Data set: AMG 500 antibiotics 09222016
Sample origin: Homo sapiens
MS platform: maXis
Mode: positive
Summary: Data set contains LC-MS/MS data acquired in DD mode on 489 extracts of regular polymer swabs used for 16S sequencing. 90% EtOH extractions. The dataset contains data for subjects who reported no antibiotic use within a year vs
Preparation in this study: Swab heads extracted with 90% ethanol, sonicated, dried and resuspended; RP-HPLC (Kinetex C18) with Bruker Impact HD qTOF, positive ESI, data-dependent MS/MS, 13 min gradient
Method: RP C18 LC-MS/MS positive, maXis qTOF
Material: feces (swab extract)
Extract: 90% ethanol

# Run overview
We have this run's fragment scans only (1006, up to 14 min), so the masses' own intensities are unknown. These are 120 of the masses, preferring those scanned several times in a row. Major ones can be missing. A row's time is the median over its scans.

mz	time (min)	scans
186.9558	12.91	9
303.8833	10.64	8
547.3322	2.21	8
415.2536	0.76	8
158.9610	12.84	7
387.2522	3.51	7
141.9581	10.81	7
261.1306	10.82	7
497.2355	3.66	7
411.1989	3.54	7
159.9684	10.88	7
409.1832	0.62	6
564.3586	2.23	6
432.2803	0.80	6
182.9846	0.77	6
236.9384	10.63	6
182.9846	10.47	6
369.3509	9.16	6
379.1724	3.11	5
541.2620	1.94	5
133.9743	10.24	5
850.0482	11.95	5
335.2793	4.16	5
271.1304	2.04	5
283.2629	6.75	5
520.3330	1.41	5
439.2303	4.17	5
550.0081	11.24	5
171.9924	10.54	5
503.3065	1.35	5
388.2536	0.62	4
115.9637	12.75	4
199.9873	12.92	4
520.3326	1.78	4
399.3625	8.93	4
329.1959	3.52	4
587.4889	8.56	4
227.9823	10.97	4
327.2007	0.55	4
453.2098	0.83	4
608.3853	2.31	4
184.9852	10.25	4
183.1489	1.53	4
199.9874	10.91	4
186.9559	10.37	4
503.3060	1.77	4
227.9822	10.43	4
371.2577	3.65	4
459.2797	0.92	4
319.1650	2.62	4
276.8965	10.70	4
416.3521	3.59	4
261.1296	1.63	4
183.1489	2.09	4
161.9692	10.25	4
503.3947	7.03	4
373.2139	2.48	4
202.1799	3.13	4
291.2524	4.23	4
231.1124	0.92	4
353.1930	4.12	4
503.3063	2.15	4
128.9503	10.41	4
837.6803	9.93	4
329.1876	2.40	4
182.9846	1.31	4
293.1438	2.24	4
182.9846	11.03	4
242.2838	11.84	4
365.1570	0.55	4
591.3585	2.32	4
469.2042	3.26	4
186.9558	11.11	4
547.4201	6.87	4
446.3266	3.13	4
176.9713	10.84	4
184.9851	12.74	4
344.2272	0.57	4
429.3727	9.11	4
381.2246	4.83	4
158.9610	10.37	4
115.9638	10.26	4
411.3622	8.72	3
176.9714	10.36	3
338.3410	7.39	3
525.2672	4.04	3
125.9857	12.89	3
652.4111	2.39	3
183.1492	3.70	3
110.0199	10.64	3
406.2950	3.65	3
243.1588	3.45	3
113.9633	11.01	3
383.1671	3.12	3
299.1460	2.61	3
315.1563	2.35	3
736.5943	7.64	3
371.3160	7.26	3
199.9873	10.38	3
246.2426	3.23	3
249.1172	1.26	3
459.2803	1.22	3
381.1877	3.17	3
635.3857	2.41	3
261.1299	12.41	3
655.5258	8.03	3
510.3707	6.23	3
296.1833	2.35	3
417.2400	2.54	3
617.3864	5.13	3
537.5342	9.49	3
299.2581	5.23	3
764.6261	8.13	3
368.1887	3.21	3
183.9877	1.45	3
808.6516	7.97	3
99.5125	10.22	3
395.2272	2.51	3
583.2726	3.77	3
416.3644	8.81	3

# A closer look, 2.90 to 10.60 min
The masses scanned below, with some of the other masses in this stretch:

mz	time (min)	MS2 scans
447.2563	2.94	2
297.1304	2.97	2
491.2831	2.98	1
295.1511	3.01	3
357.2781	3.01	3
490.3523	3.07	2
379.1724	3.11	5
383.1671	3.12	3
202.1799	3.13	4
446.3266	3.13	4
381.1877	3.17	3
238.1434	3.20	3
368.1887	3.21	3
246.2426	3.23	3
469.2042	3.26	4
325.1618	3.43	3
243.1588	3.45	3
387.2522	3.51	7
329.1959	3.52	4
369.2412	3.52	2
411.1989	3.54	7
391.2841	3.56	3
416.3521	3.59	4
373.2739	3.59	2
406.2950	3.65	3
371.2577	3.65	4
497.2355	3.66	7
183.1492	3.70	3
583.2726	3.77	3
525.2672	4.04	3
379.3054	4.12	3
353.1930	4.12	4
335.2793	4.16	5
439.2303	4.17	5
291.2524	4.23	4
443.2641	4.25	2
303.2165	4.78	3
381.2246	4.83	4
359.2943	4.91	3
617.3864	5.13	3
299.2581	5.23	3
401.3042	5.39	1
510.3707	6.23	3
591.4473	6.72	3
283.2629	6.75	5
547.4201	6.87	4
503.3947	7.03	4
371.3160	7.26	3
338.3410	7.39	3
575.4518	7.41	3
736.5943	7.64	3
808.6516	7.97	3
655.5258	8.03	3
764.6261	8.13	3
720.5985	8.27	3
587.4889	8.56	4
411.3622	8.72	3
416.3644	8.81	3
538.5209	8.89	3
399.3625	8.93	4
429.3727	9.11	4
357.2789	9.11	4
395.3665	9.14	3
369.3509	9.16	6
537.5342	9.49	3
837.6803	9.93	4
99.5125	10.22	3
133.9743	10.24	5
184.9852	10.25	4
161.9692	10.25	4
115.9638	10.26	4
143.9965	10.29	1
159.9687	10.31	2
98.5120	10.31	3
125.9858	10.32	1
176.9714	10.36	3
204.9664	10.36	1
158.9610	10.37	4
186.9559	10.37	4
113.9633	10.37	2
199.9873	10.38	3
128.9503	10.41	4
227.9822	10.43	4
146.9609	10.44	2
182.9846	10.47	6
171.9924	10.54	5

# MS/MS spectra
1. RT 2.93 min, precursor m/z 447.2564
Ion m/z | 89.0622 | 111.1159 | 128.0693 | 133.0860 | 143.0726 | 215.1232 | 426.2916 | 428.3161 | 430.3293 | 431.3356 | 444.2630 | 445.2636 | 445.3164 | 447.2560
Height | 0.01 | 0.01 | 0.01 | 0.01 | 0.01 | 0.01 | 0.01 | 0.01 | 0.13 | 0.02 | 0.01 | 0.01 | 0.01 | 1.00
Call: Composition C20H40NaO9+; not identified further. This ion alone may not settle the call.

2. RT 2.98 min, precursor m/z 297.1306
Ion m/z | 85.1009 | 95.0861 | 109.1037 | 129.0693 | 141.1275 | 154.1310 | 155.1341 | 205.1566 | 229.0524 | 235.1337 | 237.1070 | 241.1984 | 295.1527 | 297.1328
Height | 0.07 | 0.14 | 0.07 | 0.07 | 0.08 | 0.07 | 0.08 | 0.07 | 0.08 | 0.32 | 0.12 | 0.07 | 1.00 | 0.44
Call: Composition C13H22NaO6+; not identified further. A better scan would help confirm this. Some main peaks are unassigned, so the spectrum may be mixed.

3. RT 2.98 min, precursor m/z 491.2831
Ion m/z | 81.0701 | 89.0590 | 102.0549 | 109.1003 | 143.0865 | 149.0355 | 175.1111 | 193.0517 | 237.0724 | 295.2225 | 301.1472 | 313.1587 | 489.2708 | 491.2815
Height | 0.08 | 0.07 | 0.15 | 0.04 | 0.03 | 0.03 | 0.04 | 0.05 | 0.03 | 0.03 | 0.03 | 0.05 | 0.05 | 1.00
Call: Composition C22H44NaO10+; not identified further. This ion alone may not settle the call.

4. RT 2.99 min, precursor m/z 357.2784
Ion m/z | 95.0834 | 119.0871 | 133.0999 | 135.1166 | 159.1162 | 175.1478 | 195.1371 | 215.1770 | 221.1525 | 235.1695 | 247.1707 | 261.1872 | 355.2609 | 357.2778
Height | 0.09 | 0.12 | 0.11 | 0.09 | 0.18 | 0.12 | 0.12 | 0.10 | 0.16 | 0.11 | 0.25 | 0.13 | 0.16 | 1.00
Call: Peaks explained: 221.1525 C14H21O2+, 195.1371 C12H19O2+, 175.1478 C13H19+, 159.1162 C12H15+. Composition C24H37O2+; not identified further.

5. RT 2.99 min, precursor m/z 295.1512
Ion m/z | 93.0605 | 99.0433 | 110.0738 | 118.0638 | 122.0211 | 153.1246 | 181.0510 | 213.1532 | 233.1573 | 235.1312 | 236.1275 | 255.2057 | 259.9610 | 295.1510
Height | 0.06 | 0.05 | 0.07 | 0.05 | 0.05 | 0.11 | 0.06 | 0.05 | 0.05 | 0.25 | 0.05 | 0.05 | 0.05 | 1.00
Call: Fragments: 235.1312 C14H19O3+, 153.1246 C8H18NaO+. Tentative composition C14H24NaO5+.

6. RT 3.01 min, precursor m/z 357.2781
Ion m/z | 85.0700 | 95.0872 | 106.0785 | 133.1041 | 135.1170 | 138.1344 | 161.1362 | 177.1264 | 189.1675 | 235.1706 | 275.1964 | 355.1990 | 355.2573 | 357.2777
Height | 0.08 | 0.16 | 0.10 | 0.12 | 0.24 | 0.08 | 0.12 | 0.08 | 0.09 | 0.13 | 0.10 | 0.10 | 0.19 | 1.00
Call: Assigned product ions: 177.1264 C12H17O+, 135.1170 C10H15+. Tentative composition C24H37O2+.

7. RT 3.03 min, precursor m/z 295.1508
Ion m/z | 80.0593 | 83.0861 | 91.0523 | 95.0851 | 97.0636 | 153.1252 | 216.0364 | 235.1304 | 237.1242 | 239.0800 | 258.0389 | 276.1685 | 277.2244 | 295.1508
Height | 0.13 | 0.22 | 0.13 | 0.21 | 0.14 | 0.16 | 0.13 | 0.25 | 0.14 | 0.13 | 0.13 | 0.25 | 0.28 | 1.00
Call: Composition C14H24NaO5+; not identified further. A better scan would help confirm this.

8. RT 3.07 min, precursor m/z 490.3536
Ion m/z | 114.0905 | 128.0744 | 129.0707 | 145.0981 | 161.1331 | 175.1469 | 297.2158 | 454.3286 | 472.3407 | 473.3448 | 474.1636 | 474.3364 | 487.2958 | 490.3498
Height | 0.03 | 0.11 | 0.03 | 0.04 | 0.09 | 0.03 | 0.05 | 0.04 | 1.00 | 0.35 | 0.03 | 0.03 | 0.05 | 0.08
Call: Tentative composition C29H48NO5+. A better scan would help confirm this. Confidence 0.80.

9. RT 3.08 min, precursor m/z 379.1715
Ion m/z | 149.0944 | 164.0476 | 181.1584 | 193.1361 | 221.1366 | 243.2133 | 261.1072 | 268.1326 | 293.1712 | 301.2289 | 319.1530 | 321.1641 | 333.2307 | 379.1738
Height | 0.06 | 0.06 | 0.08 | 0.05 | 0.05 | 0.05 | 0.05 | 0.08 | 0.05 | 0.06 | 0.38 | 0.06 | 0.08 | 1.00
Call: Tentative composition C18H28NaO7+. A better scan would help confirm this.

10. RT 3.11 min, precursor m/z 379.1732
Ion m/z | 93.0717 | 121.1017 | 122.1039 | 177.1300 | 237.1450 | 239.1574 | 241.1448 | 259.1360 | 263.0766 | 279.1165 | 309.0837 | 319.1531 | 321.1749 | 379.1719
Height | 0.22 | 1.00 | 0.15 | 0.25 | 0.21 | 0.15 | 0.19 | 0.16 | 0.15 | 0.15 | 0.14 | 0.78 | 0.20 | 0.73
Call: Ion C18H28NaO7+, likely [M+Na]+ of C18H28O7; structure open. Confidence 0.92. Class: Carboxylic acids and derivatives. A better scan would help confirm this.

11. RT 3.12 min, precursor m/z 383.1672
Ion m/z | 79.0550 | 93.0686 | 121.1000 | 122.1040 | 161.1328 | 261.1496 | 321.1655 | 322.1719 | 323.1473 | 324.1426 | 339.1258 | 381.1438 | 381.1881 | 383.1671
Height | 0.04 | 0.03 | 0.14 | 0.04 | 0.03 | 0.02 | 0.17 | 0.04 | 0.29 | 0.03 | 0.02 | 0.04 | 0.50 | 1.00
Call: Tentative composition C17H28NaO8+. A better scan would help confirm this. Confidence 0.79.

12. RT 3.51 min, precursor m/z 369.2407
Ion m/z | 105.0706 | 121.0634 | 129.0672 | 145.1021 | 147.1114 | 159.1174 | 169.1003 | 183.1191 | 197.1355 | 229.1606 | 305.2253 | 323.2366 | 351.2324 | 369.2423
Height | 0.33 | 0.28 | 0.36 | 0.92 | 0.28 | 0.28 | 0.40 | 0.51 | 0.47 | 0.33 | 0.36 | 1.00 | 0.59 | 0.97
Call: Tentative composition C24H33O3+. A better scan would help confirm this.

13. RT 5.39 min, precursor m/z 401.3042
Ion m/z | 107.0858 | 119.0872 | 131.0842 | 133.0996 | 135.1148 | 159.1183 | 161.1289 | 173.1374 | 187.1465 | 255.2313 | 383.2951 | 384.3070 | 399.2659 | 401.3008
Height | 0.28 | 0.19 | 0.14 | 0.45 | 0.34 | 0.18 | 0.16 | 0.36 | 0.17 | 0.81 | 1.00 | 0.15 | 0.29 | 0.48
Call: Assigned ions: 255.2313 C16H31O2+, 131.0842 C10H11+, 107.0858 C8H11+. Composition C26H41O3+; not identified further.

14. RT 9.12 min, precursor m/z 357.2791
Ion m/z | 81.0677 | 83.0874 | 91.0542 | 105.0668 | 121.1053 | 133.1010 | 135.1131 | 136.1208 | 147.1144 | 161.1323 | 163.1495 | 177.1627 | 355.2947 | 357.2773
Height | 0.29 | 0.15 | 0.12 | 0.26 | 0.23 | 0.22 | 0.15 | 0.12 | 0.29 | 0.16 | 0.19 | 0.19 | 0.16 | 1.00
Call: Fragment formulas: 177.1627 C13H21+, 161.1323 C12H17+, 133.1010 C10H13+, 91.0542 C7H7+. Composition C24H37O2+; not identified further. Some main peaks are unassigned, so the spectrum may be mixed.

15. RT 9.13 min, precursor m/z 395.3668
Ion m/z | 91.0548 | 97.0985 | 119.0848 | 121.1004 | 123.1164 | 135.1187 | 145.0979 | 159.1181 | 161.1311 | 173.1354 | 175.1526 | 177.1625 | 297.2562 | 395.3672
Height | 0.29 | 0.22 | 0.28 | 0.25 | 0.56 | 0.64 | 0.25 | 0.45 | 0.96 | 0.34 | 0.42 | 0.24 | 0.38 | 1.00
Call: Fragments: 297.2562 C22H33+, 161.1311 C12H17+, 123.1164 C9H15+. Composition C29H47+; not identified further.

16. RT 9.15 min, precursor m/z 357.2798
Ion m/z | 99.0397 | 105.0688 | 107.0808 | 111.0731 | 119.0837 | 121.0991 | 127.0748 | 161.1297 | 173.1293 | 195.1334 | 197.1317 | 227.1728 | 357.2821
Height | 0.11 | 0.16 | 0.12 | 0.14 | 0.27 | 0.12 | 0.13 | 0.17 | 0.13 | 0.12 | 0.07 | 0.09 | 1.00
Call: Fragments with one fitting formula: 127.0748 C7H11O2+, 107.0808 C3H11N2O2+, 105.0688 C8H9+.

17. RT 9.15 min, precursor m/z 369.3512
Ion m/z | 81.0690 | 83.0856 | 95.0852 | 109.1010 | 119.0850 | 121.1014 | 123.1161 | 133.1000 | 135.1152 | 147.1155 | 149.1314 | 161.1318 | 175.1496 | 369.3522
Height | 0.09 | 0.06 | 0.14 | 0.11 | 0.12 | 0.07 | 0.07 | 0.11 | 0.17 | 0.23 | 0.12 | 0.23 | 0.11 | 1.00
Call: Fragments: 161.1318 C12H17+, 147.1155 C11H15+, 95.0852 C7H11+. Composition C27H45+; not identified further. Confidence 1.00.
Chance of each structure: 14% Cholestan-3-One, CC(C)CCCC(C)C1CCC2C3CCC4CC(=O)CCC4(C)C3CCC12C as [M+H-H2O]+; 5% 5-beta-cholestan-3-beta,6-beta-diol, CC(C)CCCC(C)C1CCC2C3CC(O)C4CC(O)CCC4(C)C3CCC12C as [M+H-2H2O]+; 5% CC(C)CCCC(C)C1CCC2C3CCC4CC(O)CC(O)C4(C)C3CCC12C as [M+H-2H2O]+; 3% 5alpha-Hydroxycholesterol, CC(C)CCCC(C)C1CCC2C3CCC4(O)CC(O)CCC4(C)C3CCC12C as [M+H-2H2O]+; 3% 5beta-cholestane-3alpha,7alpha-diol, CC(C)CCCC(C)C1CCC2C3C(O)CC4CC(O)CCC4(C)C3CCC12C as [M+H-2H2O]+; 70% none of these

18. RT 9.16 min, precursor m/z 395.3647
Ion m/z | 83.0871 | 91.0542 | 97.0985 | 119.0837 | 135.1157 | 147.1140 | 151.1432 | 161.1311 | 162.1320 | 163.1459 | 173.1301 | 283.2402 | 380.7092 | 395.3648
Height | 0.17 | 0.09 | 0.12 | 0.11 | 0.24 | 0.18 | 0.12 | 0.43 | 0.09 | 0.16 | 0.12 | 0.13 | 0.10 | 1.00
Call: Fragments with one fitting formula: 135.1157 C10H15+, 91.0542 C7H7+.

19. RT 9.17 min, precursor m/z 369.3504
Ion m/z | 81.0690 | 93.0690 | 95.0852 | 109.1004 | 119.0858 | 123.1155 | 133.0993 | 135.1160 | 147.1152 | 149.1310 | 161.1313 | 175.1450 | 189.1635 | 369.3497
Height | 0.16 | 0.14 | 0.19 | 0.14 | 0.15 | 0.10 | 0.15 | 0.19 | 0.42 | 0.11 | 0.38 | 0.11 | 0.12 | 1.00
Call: Composition C27H45+; not identified further. A better scan would help confirm this. Confidence 0.98.

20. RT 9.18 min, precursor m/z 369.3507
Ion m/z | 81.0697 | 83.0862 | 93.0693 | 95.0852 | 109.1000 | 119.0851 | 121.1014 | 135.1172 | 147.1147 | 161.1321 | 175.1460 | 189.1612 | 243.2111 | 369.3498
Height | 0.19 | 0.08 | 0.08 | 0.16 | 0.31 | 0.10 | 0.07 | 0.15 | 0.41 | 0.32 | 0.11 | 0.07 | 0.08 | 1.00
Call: Assigned product ions: 161.1321 C12H17+, 109.1000 C8H13+, 95.0852 C7H11+, 81.0697 C6H9+. Composition C27H45+; not identified further. Confidence 1.00.
Chance of each structure: 18% Cholestan-3-One, CC(C)CCCC(C)C1CCC2C3CCC4CC(=O)CCC4(C)C3CCC12C as [M+H-H2O]+; 7% 5-beta-cholestan-3-beta,6-beta-diol, CC(C)CCCC(C)C1CCC2C3CC(O)C4CC(O)CCC4(C)C3CCC12C as [M+H-2H2O]+; 6% 5beta-cholestane-3alpha,7alpha-diol, CC(C)CCCC(C)C1CCC2C3C(O)CC4CC(O)CCC4(C)C3CCC12C as [M+H-2H2O]+; 6% 5alpha-Hydroxycholesterol, CC(C)CCCC(C)C1CCC2C3CCC4(O)CC(O)CCC4(C)C3CCC12C as [M+H-2H2O]+; 5% CC(C)CCCC(C)C1CCC2C3CCC4CC(O)CC(O)C4(C)C3CCC12C as [M+H-2H2O]+; 58% none of these

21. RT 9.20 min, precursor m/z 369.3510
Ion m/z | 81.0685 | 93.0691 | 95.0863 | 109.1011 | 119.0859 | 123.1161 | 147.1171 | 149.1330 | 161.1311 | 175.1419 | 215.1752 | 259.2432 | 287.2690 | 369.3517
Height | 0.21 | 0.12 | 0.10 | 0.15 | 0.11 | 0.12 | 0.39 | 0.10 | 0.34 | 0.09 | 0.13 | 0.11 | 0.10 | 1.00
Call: Assigned ions: 161.1311 C12H17+, 147.1171 C11H15+, 109.1011 C8H13+. Composition C27H45+; not identified further.

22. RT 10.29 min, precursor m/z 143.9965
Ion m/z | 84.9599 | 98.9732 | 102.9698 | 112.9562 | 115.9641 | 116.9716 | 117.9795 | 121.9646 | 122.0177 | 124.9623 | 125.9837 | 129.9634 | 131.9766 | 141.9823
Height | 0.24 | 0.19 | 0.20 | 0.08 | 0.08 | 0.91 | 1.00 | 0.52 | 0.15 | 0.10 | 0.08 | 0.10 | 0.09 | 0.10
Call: Reads as inorganic or metal-containing ion. Confidence 0.80.

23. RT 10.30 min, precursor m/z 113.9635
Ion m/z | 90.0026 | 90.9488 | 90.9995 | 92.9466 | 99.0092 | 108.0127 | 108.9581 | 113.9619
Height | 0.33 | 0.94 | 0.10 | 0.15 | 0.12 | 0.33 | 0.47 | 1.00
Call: Reads as inorganic or metal-containing ion. Confidence 0.80.

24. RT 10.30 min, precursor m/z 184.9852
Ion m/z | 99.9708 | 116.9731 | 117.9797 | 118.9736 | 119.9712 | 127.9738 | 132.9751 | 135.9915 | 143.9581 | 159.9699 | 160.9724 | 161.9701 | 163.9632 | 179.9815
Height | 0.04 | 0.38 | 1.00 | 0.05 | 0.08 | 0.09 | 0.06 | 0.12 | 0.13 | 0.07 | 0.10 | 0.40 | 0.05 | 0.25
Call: Reads as inorganic or metal-containing ion. Confidence 0.80.

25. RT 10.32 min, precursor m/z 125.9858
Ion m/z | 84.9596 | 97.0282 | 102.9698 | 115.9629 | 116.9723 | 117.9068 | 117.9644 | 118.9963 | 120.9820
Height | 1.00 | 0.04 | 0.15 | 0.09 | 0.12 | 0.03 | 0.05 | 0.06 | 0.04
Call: Reads as inorganic or metal-containing ion. Confidence 0.80.

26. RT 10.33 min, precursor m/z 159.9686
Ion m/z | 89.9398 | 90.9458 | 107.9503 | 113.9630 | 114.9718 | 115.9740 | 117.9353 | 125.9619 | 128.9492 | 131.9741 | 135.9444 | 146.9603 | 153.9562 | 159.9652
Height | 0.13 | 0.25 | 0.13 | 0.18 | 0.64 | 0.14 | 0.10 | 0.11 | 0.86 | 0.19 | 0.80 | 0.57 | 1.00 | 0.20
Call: Reads as inorganic or metal-containing ion. Confidence 0.80.

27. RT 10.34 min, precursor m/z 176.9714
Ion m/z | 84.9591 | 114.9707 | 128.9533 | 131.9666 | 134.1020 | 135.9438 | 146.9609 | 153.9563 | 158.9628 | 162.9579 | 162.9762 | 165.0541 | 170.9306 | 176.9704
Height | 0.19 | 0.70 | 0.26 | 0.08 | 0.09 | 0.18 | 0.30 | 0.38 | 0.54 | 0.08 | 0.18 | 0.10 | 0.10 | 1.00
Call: Reads as inorganic or metal-containing ion. Confidence 0.80.

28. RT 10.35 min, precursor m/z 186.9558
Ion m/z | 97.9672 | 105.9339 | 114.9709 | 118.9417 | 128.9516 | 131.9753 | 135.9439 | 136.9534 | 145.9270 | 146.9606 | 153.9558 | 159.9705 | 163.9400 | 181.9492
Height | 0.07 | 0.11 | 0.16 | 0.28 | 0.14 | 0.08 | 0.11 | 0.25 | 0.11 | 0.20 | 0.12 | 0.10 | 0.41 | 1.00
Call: Reads as inorganic or metal-containing ion. Confidence 0.80.

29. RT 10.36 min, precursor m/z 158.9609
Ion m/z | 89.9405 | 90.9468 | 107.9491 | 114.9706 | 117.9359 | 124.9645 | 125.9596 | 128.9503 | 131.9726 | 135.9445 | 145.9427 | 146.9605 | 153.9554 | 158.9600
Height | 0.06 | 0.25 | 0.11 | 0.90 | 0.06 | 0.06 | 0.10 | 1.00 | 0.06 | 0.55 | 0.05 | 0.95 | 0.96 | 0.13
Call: Reads as inorganic or metal-containing ion. Confidence 0.80.

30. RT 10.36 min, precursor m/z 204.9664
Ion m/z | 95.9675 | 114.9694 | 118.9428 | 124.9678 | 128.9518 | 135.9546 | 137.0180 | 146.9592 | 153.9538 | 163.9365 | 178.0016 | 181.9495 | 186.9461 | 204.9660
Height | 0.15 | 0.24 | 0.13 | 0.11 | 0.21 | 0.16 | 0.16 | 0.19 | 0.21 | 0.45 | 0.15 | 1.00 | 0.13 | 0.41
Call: Reads as inorganic or metal-containing ion. Confidence 0.65.

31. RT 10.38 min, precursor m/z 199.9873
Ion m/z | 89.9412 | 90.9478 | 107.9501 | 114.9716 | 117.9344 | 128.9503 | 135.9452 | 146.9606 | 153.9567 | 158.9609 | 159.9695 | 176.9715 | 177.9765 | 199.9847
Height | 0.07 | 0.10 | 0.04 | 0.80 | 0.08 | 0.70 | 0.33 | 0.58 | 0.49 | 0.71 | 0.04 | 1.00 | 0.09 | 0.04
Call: Reads as inorganic or metal-containing ion. Confidence 0.80.

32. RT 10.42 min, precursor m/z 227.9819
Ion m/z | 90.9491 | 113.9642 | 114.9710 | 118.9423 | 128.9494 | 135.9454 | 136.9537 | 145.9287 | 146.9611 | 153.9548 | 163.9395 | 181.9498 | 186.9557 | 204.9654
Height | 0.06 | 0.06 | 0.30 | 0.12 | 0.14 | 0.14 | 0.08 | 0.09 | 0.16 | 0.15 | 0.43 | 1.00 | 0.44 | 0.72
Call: Reads as inorganic or metal-containing ion. Confidence 0.80.

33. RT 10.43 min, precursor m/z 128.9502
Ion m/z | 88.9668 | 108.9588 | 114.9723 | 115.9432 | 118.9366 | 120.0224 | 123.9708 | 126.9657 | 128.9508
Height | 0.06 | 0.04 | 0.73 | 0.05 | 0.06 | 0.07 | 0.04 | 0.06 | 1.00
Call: Reads as iron adduct ion (FeC2H3NO2+). Confidence 0.96.

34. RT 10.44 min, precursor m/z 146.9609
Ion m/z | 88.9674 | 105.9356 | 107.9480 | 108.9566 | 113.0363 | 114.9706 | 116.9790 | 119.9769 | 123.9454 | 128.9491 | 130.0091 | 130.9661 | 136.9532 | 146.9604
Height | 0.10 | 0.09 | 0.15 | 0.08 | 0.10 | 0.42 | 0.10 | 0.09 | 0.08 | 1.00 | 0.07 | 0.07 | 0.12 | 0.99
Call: Reads as iron adduct ion (FeC2H5NO3+). Confidence 0.92.

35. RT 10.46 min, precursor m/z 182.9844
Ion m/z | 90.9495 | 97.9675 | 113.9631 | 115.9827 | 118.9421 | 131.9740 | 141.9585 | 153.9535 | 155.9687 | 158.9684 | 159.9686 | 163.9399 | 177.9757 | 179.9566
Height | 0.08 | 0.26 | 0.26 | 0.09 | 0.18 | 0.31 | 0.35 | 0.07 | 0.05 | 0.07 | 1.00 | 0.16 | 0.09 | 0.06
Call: Reads as inorganic or metal-containing ion. Confidence 0.80.

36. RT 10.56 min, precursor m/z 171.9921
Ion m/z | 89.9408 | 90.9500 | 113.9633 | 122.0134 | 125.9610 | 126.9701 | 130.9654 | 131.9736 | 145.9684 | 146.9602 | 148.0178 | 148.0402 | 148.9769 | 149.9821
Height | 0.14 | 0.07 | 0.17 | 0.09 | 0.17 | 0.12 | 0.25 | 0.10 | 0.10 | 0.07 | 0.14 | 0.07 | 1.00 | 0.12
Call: Reads as inorganic or metal-containing ion. Confidence 0.65.

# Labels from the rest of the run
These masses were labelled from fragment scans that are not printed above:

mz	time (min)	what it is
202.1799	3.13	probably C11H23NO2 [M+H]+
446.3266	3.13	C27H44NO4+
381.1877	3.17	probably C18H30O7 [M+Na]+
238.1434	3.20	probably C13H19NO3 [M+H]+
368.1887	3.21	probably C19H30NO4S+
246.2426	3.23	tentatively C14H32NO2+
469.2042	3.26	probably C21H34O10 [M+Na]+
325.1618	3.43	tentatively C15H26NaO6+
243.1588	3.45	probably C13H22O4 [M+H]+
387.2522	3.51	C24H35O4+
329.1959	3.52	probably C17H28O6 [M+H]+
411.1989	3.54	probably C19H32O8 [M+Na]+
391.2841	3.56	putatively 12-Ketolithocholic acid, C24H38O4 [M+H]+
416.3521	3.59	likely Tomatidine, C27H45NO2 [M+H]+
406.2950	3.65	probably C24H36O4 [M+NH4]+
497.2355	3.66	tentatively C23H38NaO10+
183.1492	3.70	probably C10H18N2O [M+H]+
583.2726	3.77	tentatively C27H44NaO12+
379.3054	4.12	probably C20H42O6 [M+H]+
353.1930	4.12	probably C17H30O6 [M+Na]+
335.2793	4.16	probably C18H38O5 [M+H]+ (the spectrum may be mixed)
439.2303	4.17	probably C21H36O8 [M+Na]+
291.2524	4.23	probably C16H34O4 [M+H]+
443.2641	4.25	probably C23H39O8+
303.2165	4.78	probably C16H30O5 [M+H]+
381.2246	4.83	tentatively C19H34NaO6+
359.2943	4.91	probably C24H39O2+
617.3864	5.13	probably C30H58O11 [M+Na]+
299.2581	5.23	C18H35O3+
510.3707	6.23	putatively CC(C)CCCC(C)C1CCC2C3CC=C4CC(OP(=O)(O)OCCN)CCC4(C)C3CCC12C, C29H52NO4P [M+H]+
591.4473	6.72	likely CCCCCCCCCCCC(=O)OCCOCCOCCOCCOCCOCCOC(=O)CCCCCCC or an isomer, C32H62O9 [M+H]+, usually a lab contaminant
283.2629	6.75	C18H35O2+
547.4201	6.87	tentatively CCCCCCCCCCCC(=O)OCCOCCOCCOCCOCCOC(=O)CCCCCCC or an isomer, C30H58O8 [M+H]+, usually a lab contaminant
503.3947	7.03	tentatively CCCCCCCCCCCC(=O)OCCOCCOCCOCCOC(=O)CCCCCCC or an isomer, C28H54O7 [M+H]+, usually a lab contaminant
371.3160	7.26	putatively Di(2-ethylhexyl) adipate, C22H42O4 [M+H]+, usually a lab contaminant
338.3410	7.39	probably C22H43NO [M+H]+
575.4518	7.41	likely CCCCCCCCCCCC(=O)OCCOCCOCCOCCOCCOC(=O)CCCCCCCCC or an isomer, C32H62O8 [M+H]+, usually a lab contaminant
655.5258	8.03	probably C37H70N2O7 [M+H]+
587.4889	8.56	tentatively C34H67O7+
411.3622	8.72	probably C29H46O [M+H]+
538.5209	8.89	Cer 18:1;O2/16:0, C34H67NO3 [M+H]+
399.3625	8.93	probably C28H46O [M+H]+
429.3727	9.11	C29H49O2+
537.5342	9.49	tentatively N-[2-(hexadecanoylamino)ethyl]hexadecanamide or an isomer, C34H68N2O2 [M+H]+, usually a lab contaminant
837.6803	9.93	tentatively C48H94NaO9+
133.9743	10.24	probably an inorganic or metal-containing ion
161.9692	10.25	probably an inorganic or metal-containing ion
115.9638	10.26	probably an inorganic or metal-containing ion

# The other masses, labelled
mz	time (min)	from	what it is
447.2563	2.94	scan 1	probably C20H40NaO9+
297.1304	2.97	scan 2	probably C13H22NaO6+ (the spectrum may be mixed)
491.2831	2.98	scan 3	probably C22H44NaO10+
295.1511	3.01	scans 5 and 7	tentatively C14H24NaO5+
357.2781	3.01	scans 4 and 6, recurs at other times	probably C24H37O2+ (perhaps background, or a peak's tail)
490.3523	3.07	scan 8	tentatively C29H48NO5+
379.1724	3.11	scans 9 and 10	probably C18H28O7 [M+Na]+
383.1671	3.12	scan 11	tentatively C17H28NaO8+
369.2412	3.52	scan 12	tentatively C24H33O3+
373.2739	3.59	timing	probably [M+H-H2O]+ of the molecule that gives 391.2841 (putatively 12-Ketolithocholic acid)
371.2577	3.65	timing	probably [M+H-H2O]+ of the molecule that gives 406.2950 (C24H36O4)
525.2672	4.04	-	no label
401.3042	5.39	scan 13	probably C26H41O3+
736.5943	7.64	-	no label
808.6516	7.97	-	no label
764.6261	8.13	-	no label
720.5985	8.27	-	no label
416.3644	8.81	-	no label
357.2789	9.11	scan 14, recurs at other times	probably C24H37O2+ (the spectrum may be mixed) (perhaps background, or a peak's tail)
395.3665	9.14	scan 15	probably C29H47+
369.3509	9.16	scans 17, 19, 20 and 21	C27H45+
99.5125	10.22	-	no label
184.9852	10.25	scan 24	probably an inorganic or metal-containing ion
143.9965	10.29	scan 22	probably an inorganic or metal-containing ion
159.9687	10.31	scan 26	probably an inorganic or metal-containing ion
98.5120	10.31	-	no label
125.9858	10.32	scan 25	probably an inorganic or metal-containing ion
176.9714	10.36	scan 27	probably an inorganic or metal-containing ion
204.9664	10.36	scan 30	probably an inorganic or metal-containing ion
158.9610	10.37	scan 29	probably an inorganic or metal-containing ion
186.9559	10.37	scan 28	probably an inorganic or metal-containing ion
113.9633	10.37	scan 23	probably an inorganic or metal-containing ion
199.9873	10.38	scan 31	probably an inorganic or metal-containing ion
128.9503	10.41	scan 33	probably an iron adduct ion
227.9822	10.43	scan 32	probably an inorganic or metal-containing ion
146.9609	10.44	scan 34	probably an iron adduct ion
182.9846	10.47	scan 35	probably an inorganic or metal-containing ion
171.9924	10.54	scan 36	probably an inorganic or metal-containing ion

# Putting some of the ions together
- At 3.56 min, 2 masses probably come from one molecule, putatively 12-Ketolithocholic acid (C24H38O4): 391.2841 [M+H]+ and 373.2739 [M+H-H2O]+.
- At 3.65 min, 2 masses probably come from one molecule, C24H36O4: 406.2950 [M+NH4]+ and 371.2577 [M+H-H2O]+.